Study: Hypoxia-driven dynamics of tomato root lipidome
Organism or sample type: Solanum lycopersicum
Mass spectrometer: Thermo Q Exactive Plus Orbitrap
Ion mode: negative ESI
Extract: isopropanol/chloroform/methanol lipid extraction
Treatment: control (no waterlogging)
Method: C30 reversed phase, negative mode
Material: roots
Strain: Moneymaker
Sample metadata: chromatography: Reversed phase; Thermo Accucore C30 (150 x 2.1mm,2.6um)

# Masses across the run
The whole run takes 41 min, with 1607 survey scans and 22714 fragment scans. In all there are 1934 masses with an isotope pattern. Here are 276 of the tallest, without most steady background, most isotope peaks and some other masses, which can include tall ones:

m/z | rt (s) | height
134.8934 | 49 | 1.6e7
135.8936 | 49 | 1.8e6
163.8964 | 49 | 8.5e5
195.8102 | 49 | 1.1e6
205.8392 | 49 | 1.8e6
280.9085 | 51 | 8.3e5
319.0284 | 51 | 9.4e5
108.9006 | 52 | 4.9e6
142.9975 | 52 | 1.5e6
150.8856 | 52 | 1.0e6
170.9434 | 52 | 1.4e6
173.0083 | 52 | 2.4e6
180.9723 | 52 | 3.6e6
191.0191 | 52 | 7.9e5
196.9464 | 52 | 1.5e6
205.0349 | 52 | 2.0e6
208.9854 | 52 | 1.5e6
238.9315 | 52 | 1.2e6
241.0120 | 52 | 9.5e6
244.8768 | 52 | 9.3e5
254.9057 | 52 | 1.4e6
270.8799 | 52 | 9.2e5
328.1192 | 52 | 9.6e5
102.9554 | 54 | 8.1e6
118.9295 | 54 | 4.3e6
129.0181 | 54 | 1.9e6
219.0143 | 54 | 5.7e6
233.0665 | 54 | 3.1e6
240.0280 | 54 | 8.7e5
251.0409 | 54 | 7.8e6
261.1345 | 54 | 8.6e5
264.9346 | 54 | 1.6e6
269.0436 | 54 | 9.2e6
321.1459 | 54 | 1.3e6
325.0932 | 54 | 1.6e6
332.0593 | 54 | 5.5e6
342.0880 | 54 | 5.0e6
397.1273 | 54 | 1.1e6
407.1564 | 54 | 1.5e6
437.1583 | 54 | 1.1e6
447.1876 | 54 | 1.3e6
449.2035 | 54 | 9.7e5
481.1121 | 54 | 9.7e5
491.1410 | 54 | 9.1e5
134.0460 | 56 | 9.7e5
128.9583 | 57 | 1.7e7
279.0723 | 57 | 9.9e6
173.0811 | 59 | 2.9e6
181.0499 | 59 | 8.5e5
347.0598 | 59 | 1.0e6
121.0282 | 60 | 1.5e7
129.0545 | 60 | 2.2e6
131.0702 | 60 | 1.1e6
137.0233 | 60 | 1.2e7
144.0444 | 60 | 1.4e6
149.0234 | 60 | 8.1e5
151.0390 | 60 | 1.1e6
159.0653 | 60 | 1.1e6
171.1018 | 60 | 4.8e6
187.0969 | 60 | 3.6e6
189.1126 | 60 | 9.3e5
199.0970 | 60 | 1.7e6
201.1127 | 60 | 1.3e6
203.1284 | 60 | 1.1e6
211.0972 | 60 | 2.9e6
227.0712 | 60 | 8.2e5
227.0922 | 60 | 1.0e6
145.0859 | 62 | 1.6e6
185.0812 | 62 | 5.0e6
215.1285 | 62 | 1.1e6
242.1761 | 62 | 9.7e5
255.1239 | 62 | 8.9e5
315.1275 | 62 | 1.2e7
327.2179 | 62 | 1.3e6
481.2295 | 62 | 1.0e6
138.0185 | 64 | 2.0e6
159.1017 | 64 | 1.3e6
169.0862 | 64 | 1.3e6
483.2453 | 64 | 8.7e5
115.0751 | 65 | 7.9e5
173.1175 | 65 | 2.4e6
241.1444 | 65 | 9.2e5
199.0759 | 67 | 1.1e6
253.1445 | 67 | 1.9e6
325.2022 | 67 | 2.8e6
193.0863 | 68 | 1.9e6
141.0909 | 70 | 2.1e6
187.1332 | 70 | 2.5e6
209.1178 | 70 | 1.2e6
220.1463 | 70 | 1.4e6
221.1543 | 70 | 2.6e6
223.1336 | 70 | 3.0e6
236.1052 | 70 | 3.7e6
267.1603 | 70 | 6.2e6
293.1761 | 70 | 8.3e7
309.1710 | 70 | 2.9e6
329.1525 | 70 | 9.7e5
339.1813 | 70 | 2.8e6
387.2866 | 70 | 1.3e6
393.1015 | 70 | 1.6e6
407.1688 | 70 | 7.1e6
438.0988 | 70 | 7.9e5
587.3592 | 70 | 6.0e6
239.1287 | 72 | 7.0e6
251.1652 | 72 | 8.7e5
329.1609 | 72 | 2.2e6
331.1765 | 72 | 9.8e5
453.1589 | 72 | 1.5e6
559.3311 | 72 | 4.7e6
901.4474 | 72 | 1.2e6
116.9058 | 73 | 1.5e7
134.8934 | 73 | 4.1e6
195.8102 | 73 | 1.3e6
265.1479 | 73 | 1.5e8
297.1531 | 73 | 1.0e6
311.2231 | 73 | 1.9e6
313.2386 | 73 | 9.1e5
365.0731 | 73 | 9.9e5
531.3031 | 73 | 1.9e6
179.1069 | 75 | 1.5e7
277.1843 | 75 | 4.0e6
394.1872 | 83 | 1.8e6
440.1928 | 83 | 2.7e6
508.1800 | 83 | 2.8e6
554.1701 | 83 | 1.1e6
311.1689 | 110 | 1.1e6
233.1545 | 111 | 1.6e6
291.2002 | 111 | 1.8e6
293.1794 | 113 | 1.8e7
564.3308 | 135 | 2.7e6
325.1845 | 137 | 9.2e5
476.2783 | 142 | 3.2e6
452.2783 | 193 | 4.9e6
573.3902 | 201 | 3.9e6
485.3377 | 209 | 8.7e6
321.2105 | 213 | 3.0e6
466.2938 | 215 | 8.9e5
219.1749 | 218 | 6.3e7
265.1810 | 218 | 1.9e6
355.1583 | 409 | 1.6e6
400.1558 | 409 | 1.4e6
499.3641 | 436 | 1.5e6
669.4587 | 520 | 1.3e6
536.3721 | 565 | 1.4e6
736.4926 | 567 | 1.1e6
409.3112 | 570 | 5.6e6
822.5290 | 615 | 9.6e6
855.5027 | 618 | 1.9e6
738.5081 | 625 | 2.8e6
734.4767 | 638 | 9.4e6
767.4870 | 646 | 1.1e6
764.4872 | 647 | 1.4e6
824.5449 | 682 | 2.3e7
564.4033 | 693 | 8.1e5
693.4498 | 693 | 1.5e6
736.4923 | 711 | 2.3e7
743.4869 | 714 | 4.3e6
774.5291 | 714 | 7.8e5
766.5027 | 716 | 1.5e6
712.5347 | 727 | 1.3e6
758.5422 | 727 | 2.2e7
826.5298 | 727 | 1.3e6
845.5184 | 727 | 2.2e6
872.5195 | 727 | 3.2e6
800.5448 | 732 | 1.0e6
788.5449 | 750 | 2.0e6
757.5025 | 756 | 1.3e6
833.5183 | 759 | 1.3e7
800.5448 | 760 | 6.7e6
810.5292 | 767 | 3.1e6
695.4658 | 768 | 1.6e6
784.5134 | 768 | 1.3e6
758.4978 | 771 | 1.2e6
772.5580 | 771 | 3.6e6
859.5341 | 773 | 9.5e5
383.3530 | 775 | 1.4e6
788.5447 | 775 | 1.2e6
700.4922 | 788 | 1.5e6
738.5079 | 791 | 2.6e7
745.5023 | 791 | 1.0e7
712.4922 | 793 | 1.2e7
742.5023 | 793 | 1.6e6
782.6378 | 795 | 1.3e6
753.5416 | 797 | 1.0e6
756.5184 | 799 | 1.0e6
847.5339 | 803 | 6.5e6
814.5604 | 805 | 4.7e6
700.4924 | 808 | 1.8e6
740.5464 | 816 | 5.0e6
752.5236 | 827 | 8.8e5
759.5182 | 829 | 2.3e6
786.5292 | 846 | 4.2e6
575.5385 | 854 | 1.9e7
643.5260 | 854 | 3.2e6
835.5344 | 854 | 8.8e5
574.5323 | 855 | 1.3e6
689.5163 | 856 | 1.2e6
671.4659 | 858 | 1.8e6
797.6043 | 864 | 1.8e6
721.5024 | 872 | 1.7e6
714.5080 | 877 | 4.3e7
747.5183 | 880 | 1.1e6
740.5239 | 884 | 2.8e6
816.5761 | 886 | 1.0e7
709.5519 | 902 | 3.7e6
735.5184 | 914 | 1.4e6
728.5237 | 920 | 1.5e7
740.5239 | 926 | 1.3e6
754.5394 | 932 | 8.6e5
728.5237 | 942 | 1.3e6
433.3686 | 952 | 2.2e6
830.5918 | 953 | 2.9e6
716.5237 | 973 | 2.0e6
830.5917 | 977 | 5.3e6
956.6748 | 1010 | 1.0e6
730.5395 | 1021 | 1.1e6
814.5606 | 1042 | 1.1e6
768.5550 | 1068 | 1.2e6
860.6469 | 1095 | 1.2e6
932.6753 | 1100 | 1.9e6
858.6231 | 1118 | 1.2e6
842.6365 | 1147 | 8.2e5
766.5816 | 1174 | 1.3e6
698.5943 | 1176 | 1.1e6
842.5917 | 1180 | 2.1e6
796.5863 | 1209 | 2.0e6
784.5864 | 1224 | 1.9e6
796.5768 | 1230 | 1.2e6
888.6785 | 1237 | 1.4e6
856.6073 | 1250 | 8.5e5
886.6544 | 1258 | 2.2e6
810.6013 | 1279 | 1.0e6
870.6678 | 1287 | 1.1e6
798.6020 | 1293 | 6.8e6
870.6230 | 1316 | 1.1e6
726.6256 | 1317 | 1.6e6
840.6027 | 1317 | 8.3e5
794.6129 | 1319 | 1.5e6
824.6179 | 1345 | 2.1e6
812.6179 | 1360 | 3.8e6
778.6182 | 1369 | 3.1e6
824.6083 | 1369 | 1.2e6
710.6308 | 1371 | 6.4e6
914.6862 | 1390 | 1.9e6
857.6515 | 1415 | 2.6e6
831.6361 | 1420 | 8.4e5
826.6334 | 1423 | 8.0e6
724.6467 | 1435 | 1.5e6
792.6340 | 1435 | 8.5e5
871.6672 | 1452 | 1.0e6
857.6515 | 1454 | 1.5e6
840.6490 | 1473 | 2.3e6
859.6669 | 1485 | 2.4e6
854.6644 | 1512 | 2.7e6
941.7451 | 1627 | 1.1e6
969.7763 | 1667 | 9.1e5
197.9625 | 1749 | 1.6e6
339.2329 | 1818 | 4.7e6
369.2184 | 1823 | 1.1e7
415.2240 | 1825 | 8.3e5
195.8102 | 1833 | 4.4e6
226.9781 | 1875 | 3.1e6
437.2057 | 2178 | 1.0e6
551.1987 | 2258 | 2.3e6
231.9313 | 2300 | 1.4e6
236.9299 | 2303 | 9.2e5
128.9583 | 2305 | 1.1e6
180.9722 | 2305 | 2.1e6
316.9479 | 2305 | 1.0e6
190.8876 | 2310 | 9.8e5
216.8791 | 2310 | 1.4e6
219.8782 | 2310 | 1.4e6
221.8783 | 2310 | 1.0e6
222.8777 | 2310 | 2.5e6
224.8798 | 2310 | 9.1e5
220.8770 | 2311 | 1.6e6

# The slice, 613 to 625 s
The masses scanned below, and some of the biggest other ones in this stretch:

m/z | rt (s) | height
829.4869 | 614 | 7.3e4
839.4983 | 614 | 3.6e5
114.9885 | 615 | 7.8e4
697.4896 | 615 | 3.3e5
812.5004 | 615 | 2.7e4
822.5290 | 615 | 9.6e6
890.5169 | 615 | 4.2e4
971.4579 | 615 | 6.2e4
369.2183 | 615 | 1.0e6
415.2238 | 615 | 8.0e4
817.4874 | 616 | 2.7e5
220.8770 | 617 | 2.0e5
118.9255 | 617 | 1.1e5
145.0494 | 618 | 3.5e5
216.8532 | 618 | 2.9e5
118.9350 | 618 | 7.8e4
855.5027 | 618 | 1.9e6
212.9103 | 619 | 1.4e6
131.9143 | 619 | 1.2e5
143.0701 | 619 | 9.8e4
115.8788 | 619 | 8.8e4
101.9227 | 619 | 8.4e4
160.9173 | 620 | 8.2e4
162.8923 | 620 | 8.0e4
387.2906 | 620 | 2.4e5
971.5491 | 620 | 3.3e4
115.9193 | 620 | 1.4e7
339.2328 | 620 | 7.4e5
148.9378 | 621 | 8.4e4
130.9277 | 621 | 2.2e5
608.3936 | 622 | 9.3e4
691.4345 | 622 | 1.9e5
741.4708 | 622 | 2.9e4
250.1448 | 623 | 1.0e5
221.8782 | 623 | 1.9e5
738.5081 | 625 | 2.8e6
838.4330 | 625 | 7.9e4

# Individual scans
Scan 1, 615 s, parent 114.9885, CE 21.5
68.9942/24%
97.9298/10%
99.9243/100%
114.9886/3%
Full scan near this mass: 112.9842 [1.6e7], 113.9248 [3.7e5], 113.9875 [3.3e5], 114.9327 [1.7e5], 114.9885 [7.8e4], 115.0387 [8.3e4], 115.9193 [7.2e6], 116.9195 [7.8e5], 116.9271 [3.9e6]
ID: Likely inorganic or metal-containing ion. A better scan would help confirm this. The spectrum may be mixed.

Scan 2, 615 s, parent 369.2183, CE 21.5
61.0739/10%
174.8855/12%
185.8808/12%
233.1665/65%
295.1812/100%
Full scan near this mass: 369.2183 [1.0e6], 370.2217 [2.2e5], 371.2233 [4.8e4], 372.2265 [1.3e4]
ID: Ion formula probably C22H29N2O3-.
Fragment ions: 233.1665 C14H21N2O-; 295.1812 C19H23N2O- (C3H6O2 lost)

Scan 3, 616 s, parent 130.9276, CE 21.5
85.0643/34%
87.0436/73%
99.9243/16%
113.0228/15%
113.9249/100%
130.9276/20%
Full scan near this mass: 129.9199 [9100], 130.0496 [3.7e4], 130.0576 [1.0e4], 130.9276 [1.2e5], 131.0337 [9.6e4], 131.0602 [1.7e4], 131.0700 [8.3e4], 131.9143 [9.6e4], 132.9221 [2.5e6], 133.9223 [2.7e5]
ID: Likely inorganic or metal-containing ion. The spectrum may be mixed.

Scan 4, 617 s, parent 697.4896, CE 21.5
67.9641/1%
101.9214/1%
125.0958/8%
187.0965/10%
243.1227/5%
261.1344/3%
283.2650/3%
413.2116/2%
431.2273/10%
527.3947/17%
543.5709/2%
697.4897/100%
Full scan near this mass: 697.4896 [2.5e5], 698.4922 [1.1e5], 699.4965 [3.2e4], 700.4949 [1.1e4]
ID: Ion formula probably C39H69O10-.
Fragment ions: 187.0965 C9H15O4-; 243.1227 C12H19O5-; 261.1344 C12H21O6-; 283.2650 C18H35O2-; 431.2273 C21H35O9-; 527.3947 C30H55O7-; 697.4897 C39H69O10- (precursor)

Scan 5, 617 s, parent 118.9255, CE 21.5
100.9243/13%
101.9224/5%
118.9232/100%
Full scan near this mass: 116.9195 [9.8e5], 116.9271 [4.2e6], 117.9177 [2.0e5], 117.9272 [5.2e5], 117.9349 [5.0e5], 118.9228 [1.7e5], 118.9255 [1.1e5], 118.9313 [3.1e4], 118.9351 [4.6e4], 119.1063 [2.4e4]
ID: Likely inorganic or metal-containing ion. A better scan would help confirm this. The spectrum may be mixed.

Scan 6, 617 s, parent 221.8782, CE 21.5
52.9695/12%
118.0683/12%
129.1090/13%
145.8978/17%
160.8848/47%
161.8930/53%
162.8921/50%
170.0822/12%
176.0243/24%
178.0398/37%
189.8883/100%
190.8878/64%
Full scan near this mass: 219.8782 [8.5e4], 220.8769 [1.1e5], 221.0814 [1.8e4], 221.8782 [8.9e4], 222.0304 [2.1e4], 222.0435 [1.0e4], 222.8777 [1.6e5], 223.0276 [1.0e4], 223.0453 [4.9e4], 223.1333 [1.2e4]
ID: Likely inorganic or metal-containing ion.

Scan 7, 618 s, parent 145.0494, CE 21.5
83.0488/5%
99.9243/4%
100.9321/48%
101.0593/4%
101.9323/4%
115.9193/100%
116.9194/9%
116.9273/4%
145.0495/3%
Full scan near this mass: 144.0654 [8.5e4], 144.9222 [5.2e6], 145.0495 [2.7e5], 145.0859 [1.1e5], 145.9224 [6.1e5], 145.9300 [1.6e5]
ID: Likely inorganic or metal-containing ion. The spectrum may be mixed.

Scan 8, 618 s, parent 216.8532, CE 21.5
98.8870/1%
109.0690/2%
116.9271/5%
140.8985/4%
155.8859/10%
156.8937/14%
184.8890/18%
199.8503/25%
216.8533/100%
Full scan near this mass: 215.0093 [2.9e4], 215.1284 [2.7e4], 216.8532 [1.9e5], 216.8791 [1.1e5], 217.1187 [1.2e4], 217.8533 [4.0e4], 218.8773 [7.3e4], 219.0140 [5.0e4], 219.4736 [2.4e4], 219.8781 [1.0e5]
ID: Likely inorganic or metal-containing ion.

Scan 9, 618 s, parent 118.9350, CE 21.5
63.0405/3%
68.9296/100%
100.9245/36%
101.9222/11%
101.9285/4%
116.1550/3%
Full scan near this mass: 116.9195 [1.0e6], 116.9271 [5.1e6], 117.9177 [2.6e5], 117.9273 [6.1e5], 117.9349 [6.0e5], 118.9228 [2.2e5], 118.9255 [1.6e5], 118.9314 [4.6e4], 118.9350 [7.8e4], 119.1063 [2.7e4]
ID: Likely inorganic or metal-containing ion. A better scan would help confirm this. The spectrum may be mixed.

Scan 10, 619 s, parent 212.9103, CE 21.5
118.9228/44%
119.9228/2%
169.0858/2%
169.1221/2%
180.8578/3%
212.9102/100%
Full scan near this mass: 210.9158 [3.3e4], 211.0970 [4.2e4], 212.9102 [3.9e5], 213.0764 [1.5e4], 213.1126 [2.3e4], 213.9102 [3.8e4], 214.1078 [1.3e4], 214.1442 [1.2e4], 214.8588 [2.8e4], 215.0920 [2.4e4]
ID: Likely inorganic or metal-containing ion.

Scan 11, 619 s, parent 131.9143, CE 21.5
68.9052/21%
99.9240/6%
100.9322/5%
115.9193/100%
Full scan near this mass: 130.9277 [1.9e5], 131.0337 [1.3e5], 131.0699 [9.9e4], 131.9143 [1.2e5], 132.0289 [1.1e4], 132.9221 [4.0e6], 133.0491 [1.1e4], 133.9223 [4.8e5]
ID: Likely inorganic or metal-containing ion. A better scan would help confirm this.

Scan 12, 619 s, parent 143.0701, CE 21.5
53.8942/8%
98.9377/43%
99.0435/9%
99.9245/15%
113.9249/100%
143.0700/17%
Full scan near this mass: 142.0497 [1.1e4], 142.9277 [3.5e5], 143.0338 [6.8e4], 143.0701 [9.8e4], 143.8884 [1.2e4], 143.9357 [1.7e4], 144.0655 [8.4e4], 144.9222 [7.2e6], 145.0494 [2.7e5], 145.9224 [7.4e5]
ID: Likely inorganic or metal-containing ion. The spectrum may be mixed.

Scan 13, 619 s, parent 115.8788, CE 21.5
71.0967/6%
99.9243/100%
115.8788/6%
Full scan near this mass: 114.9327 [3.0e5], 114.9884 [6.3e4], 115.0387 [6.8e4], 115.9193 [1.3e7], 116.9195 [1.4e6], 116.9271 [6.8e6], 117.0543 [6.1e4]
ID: Likely inorganic or metal-containing ion. A better scan would help confirm this. The spectrum may be mixed.

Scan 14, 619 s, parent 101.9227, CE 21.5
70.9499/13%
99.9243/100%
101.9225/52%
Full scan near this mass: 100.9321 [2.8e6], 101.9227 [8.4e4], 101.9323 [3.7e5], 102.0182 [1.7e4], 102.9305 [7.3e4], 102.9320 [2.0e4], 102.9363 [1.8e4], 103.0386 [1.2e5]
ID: Likely inorganic or metal-containing ion. The spectrum may be mixed.

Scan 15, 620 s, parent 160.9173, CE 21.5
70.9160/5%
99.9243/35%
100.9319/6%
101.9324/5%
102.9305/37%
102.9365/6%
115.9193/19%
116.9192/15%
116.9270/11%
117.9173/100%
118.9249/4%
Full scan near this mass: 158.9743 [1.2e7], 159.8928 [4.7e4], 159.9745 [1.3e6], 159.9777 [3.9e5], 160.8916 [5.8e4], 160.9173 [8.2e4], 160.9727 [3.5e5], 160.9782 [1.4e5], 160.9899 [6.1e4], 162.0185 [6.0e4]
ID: Likely inorganic or metal-containing ion. The spectrum may be mixed.

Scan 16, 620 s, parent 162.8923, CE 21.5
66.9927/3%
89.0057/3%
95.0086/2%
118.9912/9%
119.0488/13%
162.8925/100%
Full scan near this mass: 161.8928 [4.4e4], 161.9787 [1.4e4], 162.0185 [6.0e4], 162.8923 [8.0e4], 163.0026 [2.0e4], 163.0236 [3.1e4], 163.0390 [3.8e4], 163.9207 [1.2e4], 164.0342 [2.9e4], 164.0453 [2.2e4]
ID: Likely inorganic or metal-containing ion. A better scan would help confirm this. The spectrum may be mixed.

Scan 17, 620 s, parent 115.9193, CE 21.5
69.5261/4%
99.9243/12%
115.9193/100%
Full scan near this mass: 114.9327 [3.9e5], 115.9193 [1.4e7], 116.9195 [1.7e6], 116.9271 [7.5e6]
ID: Likely inorganic or metal-containing ion. A better scan would help confirm this.

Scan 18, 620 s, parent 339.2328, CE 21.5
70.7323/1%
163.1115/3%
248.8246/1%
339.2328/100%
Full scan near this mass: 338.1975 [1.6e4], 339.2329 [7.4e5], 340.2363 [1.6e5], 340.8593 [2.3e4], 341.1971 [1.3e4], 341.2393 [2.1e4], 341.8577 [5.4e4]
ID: Likely 2,2`-Methylenebis(6-tert-butyl-p-cresol), Cc1cc(Cc2cc(C)cc(C(C)(C)C)c2O)c(O)c(C(C)(C)C)c1 (C23H32O2, [M-H]-).

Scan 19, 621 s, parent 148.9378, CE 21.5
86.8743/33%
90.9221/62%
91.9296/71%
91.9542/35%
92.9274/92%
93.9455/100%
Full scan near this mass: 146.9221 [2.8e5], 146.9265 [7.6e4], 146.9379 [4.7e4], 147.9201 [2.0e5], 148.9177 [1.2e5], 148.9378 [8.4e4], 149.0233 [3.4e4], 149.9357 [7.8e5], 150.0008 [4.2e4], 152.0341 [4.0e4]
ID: Likely inorganic or metal-containing ion. The spectrum may be mixed.

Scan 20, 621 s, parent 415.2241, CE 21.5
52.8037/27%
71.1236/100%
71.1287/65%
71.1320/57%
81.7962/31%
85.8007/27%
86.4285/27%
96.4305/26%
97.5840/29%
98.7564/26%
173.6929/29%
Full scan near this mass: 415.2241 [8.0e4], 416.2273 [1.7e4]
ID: Ion formula probably C23H31N2O5-. Another ion of the same compound would help confirm this. Some main peaks are unassigned, so the spectrum may be mixed.

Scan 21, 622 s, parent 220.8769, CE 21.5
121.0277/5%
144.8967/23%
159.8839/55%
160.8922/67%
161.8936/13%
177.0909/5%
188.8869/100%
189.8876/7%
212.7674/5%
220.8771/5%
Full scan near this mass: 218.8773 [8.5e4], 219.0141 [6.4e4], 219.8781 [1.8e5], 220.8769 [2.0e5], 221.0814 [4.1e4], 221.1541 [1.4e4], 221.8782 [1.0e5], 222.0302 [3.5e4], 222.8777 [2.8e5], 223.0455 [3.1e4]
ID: Likely inorganic or metal-containing ion.

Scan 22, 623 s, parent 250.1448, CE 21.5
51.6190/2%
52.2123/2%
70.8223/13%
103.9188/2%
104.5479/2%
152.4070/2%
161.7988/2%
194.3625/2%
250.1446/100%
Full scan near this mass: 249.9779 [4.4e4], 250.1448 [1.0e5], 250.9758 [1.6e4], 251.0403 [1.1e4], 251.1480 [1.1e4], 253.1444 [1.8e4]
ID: Likely inorganic or metal-containing ion. A better scan would help confirm this.

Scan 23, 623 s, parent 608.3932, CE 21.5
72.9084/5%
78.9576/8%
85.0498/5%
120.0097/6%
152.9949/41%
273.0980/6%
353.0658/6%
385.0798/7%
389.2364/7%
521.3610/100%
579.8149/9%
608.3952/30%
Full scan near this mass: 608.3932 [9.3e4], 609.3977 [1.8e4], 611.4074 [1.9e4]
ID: Probably PS O-24:0, C30H60NO9P, as [M-H]-.
Fragment ions: 152.9949 C3H6O5P-; 521.3610 C27H54O7P- (C3H5NO2 lost); 608.3952 C30H59NO9P- (precursor)

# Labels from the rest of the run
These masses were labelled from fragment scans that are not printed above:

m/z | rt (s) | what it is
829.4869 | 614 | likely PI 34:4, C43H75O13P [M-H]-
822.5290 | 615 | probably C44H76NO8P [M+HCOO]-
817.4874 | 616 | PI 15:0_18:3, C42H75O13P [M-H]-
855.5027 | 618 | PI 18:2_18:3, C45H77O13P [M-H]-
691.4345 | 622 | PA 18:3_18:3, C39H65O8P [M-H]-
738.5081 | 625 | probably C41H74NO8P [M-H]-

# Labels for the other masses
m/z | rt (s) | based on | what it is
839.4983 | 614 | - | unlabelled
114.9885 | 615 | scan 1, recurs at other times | probably an inorganic or metal-containing ion (perhaps background, or a peak's tail)
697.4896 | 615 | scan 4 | tentatively C39H69O10-
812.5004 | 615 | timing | probably [M+Cl]- of the molecule that gives 822.5290 (C44H76NO8P)
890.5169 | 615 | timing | probably [M+HCOO+HCOONa]- of the molecule that gives 822.5290 (C44H76NO8P)
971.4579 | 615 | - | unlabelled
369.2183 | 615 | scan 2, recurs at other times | tentatively C22H29N2O3- (perhaps background, or a peak's tail)
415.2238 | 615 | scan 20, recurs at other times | tentatively C23H31N2O5- (the spectrum may be mixed) (perhaps background, or a peak's tail)
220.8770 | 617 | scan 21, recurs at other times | probably an inorganic or metal-containing ion (perhaps background, or a peak's tail)
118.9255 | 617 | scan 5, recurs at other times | probably an inorganic or metal-containing ion (perhaps background, or a peak's tail)
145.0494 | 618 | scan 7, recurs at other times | probably an inorganic or metal-containing ion (perhaps background, or a peak's tail)
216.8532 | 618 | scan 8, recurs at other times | probably an inorganic or metal-containing ion (perhaps background, or a peak's tail)
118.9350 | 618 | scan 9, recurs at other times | probably an inorganic or metal-containing ion (perhaps background, or a peak's tail)
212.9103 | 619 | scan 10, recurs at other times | probably an inorganic or metal-containing ion (perhaps background, or a peak's tail)
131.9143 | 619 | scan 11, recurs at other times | probably an inorganic or metal-containing ion (perhaps background, or a peak's tail)
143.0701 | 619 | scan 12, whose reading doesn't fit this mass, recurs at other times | unlabelled (perhaps background, or a peak's tail)
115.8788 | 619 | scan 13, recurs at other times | probably an inorganic or metal-containing ion (perhaps background, or a peak's tail)
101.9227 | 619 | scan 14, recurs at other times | probably an inorganic or metal-containing ion (perhaps background, or a peak's tail)
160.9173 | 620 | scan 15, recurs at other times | probably an inorganic or metal-containing ion (perhaps background, or a peak's tail)
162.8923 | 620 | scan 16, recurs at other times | probably an inorganic or metal-containing ion (perhaps background, or a peak's tail)
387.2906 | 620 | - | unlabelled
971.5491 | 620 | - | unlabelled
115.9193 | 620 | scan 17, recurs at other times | probably an inorganic or metal-containing ion (perhaps background, or a peak's tail)
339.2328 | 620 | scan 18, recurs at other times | likely 2,2`-Methylenebis(6-tert-butyl-p-cresol), C23H32O2 [M-H]-, usually a lab contaminant (perhaps background, or a peak's tail)
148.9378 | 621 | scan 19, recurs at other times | probably an inorganic or metal-containing ion (perhaps background, or a peak's tail)
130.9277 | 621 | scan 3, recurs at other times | probably an inorganic or metal-containing ion (perhaps background, or a peak's tail)
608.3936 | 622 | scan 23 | likely PS O-24:0, C30H60NO9P [M-H]-
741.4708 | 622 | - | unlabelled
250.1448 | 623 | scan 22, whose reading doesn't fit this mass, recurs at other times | unlabelled (perhaps background, or a peak's tail)
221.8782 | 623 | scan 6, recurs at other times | probably an inorganic or metal-containing ion (perhaps background, or a peak's tail)
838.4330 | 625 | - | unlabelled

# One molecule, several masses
- At 615 s, 3 masses probably come from one molecule, C44H76NO8P: 822.5290 [M+HCOO]-, 812.5004 [M+Cl]- and 890.5169 [M+HCOO+HCOONa]-.